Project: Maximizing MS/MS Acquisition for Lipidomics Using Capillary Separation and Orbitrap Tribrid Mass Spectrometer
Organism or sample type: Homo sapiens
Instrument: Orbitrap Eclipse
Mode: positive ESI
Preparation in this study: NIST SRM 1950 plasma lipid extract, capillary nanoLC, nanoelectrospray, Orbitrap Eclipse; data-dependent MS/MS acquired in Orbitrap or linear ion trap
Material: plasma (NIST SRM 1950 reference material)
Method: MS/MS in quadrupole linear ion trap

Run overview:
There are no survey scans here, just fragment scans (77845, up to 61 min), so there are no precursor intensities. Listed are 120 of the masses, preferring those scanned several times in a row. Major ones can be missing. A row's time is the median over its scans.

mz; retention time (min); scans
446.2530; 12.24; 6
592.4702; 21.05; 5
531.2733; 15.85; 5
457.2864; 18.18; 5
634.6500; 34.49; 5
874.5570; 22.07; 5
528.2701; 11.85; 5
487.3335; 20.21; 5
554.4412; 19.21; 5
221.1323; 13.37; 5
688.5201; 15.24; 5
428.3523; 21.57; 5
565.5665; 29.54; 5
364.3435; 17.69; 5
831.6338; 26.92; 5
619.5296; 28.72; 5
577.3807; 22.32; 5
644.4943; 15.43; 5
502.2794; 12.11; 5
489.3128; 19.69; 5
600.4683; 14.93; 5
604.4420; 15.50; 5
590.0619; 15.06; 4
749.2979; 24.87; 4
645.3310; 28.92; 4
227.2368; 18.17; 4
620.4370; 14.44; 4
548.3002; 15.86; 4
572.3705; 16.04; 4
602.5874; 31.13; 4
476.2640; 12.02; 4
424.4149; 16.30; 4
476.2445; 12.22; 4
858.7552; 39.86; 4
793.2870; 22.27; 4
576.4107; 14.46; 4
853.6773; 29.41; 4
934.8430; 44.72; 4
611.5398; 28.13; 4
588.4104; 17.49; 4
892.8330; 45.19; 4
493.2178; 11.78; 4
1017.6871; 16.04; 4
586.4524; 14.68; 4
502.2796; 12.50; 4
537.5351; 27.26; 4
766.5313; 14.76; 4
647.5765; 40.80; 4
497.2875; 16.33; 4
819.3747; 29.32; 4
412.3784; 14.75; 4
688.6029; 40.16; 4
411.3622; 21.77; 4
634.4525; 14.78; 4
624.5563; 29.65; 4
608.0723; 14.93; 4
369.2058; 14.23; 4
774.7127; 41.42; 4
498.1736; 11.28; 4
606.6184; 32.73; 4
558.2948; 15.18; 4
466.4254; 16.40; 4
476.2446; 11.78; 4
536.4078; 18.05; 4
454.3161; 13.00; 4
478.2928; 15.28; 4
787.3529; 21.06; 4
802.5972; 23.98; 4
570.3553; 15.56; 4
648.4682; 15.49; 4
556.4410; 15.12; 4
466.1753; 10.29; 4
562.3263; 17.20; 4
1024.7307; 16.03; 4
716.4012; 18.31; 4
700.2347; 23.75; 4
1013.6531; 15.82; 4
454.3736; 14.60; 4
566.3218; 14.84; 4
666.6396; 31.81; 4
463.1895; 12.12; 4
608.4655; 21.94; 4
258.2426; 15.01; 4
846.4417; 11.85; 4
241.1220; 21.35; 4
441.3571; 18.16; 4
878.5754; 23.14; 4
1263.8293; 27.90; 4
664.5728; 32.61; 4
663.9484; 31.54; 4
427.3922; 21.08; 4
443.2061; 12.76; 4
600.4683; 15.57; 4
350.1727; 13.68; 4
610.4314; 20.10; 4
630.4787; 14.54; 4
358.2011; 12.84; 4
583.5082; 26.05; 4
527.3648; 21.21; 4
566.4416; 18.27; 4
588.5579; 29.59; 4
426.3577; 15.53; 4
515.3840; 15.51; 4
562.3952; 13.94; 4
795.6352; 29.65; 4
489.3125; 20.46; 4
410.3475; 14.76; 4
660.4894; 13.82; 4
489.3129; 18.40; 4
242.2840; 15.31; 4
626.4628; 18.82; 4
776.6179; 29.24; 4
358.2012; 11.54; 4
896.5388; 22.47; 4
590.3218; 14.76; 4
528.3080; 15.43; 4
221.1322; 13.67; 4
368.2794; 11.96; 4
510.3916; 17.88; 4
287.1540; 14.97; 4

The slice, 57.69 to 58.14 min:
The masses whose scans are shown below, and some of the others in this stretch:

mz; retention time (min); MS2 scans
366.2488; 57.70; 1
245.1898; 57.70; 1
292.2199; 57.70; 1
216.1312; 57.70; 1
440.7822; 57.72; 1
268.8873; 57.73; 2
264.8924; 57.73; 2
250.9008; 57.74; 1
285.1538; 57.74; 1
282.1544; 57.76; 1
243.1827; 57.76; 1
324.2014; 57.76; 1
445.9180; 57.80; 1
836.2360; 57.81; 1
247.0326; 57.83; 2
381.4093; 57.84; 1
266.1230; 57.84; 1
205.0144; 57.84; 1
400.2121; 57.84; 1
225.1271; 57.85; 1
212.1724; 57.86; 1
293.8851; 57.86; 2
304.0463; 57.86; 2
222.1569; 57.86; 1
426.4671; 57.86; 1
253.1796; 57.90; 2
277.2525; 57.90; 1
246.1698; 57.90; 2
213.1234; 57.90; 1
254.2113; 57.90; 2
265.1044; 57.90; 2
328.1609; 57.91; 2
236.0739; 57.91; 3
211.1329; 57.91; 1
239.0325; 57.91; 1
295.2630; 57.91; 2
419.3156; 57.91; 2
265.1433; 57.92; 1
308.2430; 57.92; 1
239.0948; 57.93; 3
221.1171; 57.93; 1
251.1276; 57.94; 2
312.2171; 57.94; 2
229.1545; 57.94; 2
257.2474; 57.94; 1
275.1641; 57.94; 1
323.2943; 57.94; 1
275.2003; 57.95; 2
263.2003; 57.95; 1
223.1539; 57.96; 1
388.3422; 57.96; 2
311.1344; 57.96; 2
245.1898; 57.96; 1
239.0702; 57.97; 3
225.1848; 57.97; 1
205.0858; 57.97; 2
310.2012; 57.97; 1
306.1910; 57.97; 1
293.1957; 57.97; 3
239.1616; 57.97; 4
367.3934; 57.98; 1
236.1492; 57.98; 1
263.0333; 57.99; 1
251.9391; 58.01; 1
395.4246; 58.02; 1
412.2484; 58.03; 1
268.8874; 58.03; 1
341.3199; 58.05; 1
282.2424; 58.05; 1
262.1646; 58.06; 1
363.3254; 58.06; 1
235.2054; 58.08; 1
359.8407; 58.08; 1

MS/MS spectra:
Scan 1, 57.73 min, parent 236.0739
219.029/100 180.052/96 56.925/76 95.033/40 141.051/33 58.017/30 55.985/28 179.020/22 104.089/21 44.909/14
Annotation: Unassigned.

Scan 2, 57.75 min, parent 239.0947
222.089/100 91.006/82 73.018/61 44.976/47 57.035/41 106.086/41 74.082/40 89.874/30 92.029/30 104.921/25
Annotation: Unknown.

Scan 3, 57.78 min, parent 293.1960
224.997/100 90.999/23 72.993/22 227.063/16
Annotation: Best ion formula, uncertain: C14H29O6+. Some main peaks are unassigned, so the spectrum may be mixed.

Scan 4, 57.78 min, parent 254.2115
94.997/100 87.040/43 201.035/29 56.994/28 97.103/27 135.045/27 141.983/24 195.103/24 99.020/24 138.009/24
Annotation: Best ion formula, uncertain: C15H28NO2+. Some main peaks are unassigned, so the spectrum may be mixed.

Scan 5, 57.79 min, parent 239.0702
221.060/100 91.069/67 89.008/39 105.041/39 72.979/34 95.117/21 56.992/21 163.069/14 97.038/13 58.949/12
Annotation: Losses from the precursor: H2O to 221.060. Best ion formula, uncertain: C15H11O3+. Some main peaks are unassigned, so the spectrum may be mixed.

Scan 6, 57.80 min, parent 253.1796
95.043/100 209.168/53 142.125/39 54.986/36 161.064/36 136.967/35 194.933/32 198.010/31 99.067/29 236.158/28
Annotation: Best ion formula, uncertain: C15H25O3+. A better scan would help confirm this. Some main peaks are unassigned, so the spectrum may be mixed.

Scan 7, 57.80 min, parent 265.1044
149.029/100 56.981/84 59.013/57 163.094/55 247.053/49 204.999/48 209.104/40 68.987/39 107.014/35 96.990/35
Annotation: Best ion formula, uncertain: C12H18NaO5+. Another ion of the same compound would help confirm this.

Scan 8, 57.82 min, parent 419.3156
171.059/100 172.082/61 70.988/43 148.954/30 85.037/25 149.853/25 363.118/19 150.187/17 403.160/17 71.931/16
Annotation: Best ion formula, uncertain: C26H43O4+. A better scan would help confirm this. Some main peaks are unassigned, so the spectrum may be mixed.

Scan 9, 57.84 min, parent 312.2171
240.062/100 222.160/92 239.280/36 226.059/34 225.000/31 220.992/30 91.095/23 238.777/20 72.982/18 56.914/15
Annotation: Best ion formula, uncertain: C17H30NO4+. Some main peaks are unassigned, so the spectrum may be mixed.

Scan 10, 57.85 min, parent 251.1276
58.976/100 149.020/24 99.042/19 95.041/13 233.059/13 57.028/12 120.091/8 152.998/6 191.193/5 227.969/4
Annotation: Ion formula C14H19O4+; adduct and structure open. A better scan would help confirm this. Some main peaks are unassigned, so the spectrum may be mixed.

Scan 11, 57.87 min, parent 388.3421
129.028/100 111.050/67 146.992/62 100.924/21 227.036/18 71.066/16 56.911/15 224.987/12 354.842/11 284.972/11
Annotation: Best ion formula, uncertain: C22H46NO4+. A better scan would help confirm this. Some main peaks are unassigned, so the spectrum may be mixed.

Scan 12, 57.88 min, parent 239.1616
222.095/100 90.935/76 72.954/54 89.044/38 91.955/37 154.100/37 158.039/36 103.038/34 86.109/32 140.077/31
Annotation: Not annotated.

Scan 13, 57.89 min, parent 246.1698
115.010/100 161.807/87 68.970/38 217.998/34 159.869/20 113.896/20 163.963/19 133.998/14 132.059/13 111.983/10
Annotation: Best ion formula, uncertain: C12H24NO4+. Some main peaks are unassigned, so the spectrum may be mixed.

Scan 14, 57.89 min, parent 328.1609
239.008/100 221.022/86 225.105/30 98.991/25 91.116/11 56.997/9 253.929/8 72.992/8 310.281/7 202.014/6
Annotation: Not annotated.

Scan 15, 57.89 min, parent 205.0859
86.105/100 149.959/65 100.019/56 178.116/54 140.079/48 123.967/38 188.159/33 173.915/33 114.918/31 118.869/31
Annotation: Best ion formula, uncertain: C12H13O3+. A better scan would help confirm this. Some main peaks are unassigned, so the spectrum may be mixed.

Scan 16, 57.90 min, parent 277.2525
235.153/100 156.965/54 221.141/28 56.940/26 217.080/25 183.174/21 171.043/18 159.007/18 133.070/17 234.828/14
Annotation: No annotation.

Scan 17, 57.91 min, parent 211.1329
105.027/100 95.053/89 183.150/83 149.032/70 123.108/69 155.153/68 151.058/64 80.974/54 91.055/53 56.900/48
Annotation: Best ion formula, uncertain: C12H19O3+. Some main peaks are unassigned, so the spectrum may be mixed.

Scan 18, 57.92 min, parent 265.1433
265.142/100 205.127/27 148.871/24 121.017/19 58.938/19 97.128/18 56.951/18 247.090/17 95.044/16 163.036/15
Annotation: Unknown.

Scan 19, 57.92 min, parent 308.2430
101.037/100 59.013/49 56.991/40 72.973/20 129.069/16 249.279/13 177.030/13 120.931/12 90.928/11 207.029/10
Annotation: Unassigned.

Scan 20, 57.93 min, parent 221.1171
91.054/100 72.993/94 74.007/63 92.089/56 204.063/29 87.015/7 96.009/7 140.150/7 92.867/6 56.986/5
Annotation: Likely formula C13H16O3 ([M+H]+, ion C13H17O3+).

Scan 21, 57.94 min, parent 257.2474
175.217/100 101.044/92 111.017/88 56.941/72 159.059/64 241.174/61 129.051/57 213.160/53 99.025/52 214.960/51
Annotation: Best ion formula, uncertain: C16H33O2+. Some main peaks are unassigned, so the spectrum may be mixed.

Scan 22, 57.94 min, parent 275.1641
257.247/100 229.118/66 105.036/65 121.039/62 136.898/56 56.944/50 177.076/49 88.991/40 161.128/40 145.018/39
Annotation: Unassigned.

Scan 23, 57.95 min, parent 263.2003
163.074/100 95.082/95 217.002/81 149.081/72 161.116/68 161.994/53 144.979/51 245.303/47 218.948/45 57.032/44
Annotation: Best ion formula, uncertain: C17H27O2+. Some main peaks are unassigned, so the spectrum may be mixed.

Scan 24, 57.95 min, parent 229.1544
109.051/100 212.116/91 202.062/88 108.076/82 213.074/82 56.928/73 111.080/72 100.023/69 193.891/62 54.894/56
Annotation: Best ion formula, uncertain: C11H21N2O3+. A better scan would help confirm this. Some main peaks are unassigned, so the spectrum may be mixed.

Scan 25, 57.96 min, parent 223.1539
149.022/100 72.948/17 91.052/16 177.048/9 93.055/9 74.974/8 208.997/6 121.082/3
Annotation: Best ion formula, uncertain: C10H23O5+. Some main peaks are unassigned, so the spectrum may be mixed.

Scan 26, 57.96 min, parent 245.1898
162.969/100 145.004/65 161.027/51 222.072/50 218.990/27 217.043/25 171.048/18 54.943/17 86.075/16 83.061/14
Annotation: Best ion formula, uncertain: C17H25O+. Another ion of the same compound would help confirm this. Some main peaks are unassigned, so the spectrum may be mixed.

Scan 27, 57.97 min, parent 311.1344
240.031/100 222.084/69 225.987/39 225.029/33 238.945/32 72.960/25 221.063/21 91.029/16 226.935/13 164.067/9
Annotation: Likely siloxane background ion. A better scan would help confirm this.

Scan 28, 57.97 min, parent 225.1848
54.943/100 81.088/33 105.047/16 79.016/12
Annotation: Ion formula C14H25O2+; adduct and structure open. A better scan would help confirm this. Some main peaks are unassigned, so the spectrum may be mixed.

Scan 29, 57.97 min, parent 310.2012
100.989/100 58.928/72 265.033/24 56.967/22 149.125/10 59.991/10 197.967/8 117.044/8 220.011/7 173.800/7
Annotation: Best ion formula, uncertain: C17H28NO4+. Some main peaks are unassigned, so the spectrum may be mixed.

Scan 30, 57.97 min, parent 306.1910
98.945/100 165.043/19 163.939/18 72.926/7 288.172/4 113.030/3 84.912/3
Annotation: Best ion formula, uncertain: C14H28NO6+. A better scan would help confirm this. Some main peaks are unassigned, so the spectrum may be mixed.

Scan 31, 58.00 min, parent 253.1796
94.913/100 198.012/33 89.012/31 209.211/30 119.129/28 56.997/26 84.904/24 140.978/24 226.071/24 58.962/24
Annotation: Best ion formula, uncertain: C15H25O3+. Another ion of the same compound would help confirm this. Some main peaks are unassigned, so the spectrum may be mixed.

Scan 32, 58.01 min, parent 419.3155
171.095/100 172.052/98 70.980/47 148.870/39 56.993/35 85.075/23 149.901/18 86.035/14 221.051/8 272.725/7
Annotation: Best ion formula, uncertain: C26H43O4+. A better scan would help confirm this. Some main peaks are unassigned, so the spectrum may be mixed.

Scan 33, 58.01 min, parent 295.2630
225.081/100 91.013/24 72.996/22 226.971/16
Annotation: Likely siloxane background ion. A better scan would help confirm this.

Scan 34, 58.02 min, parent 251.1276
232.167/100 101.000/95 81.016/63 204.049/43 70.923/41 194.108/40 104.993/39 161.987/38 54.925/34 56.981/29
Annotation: Ion formula C14H19O4+; adduct and structure open. A better scan would help confirm this. Some main peaks are unassigned, so the spectrum may be mixed.

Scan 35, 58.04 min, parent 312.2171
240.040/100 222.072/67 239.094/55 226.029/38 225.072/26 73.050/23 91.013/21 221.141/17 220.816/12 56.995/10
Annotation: Best ion formula, uncertain: C17H30NO4+. Some main peaks are unassigned, so the spectrum may be mixed.

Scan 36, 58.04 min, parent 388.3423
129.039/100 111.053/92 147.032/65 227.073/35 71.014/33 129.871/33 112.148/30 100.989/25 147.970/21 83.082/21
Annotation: Best ion formula, uncertain: C22H46NO4+. A better scan would help confirm this. Some main peaks are unassigned, so the spectrum may be mixed.

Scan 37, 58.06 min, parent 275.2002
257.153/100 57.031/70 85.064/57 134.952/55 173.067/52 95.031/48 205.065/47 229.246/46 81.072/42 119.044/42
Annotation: No confident match or formula.

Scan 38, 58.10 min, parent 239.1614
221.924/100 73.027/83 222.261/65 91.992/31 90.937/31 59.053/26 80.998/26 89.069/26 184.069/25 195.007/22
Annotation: Not annotated.

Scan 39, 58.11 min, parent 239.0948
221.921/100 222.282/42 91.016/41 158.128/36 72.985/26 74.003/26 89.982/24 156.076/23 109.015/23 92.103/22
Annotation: No annotation.

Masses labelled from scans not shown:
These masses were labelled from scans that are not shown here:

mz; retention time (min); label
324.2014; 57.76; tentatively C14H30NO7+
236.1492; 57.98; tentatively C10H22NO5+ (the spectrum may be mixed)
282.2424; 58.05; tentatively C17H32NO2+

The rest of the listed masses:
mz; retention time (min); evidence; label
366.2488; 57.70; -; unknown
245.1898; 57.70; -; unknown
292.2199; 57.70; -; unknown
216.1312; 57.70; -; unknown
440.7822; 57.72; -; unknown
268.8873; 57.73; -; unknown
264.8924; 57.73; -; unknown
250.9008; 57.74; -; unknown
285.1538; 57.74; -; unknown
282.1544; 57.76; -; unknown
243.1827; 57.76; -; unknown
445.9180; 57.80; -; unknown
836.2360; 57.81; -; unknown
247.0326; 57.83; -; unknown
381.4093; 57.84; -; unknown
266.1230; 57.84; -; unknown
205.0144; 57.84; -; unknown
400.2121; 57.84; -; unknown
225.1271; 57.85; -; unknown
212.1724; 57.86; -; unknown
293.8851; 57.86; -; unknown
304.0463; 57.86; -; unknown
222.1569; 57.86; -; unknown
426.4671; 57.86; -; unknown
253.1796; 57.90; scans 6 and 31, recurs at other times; tentatively C15H25O3+ (the spectrum may be mixed) (perhaps background, or a peak's tail)
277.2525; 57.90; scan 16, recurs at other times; unknown (perhaps background, or a peak's tail)
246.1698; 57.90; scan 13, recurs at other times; tentatively C12H24NO4+ (the spectrum may be mixed) (perhaps background, or a peak's tail)
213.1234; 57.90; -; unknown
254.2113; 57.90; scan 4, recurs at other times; tentatively C15H28NO2+ (the spectrum may be mixed) (perhaps background, or a peak's tail)
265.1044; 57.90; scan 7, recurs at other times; tentatively C12H18NaO5+ (perhaps background, or a peak's tail)
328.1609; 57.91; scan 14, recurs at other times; unknown (perhaps background, or a peak's tail)
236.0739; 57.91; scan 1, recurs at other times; unknown (perhaps background, or a peak's tail)
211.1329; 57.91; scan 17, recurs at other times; tentatively C12H19O3+ (the spectrum may be mixed) (perhaps background, or a peak's tail)
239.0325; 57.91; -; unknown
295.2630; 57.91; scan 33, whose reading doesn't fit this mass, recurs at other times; unknown (perhaps background, or a peak's tail)
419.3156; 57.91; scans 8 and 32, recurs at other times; tentatively C26H43O4+ (the spectrum may be mixed) (perhaps background, or a peak's tail)
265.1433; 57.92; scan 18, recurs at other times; unknown (perhaps background, or a peak's tail)
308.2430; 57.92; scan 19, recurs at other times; unknown (perhaps background, or a peak's tail)
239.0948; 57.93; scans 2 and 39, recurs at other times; unknown (perhaps background, or a peak's tail)
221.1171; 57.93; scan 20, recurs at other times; probably C13H16O3 [M+H]+ (perhaps background, or a peak's tail)
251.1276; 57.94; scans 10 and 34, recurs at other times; probably C14H19O4+ (the spectrum may be mixed) (perhaps background, or a peak's tail)
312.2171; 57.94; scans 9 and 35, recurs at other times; tentatively C17H30NO4+ (the spectrum may be mixed) (perhaps background, or a peak's tail)
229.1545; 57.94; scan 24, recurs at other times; tentatively C11H21N2O3+ (the spectrum may be mixed) (perhaps background, or a peak's tail)
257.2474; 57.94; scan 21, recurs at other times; tentatively C16H33O2+ (the spectrum may be mixed) (perhaps background, or a peak's tail)
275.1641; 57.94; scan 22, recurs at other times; unknown (perhaps background, or a peak's tail)
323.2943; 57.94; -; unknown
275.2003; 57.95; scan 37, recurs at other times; unknown (perhaps background, or a peak's tail)
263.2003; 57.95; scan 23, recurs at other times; tentatively C17H27O2+ (the spectrum may be mixed) (perhaps background, or a peak's tail)
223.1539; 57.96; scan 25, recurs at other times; tentatively C10H23O5+ (the spectrum may be mixed) (perhaps background, or a peak's tail)
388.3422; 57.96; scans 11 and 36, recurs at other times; tentatively C22H46NO4+ (the spectrum may be mixed) (perhaps background, or a peak's tail)
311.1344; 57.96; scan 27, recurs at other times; probably a siloxane background ion (perhaps background, or a peak's tail)
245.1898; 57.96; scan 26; tentatively C17H25O+ (the spectrum may be mixed)
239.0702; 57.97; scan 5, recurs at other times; tentatively C15H11O3+ (the spectrum may be mixed) (perhaps background, or a peak's tail)
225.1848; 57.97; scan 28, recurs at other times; probably C14H25O2+ (the spectrum may be mixed) (perhaps background, or a peak's tail)
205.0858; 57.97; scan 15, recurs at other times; tentatively C12H13O3+ (the spectrum may be mixed) (perhaps background, or a peak's tail)
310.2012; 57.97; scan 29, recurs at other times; tentatively C17H28NO4+ (the spectrum may be mixed) (perhaps background, or a peak's tail)
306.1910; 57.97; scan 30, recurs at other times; tentatively C14H28NO6+ (the spectrum may be mixed) (perhaps background, or a peak's tail)
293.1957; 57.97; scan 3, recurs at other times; tentatively C14H29O6+ (the spectrum may be mixed) (perhaps background, or a peak's tail)
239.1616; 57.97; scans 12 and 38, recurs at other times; unknown (perhaps background, or a peak's tail)
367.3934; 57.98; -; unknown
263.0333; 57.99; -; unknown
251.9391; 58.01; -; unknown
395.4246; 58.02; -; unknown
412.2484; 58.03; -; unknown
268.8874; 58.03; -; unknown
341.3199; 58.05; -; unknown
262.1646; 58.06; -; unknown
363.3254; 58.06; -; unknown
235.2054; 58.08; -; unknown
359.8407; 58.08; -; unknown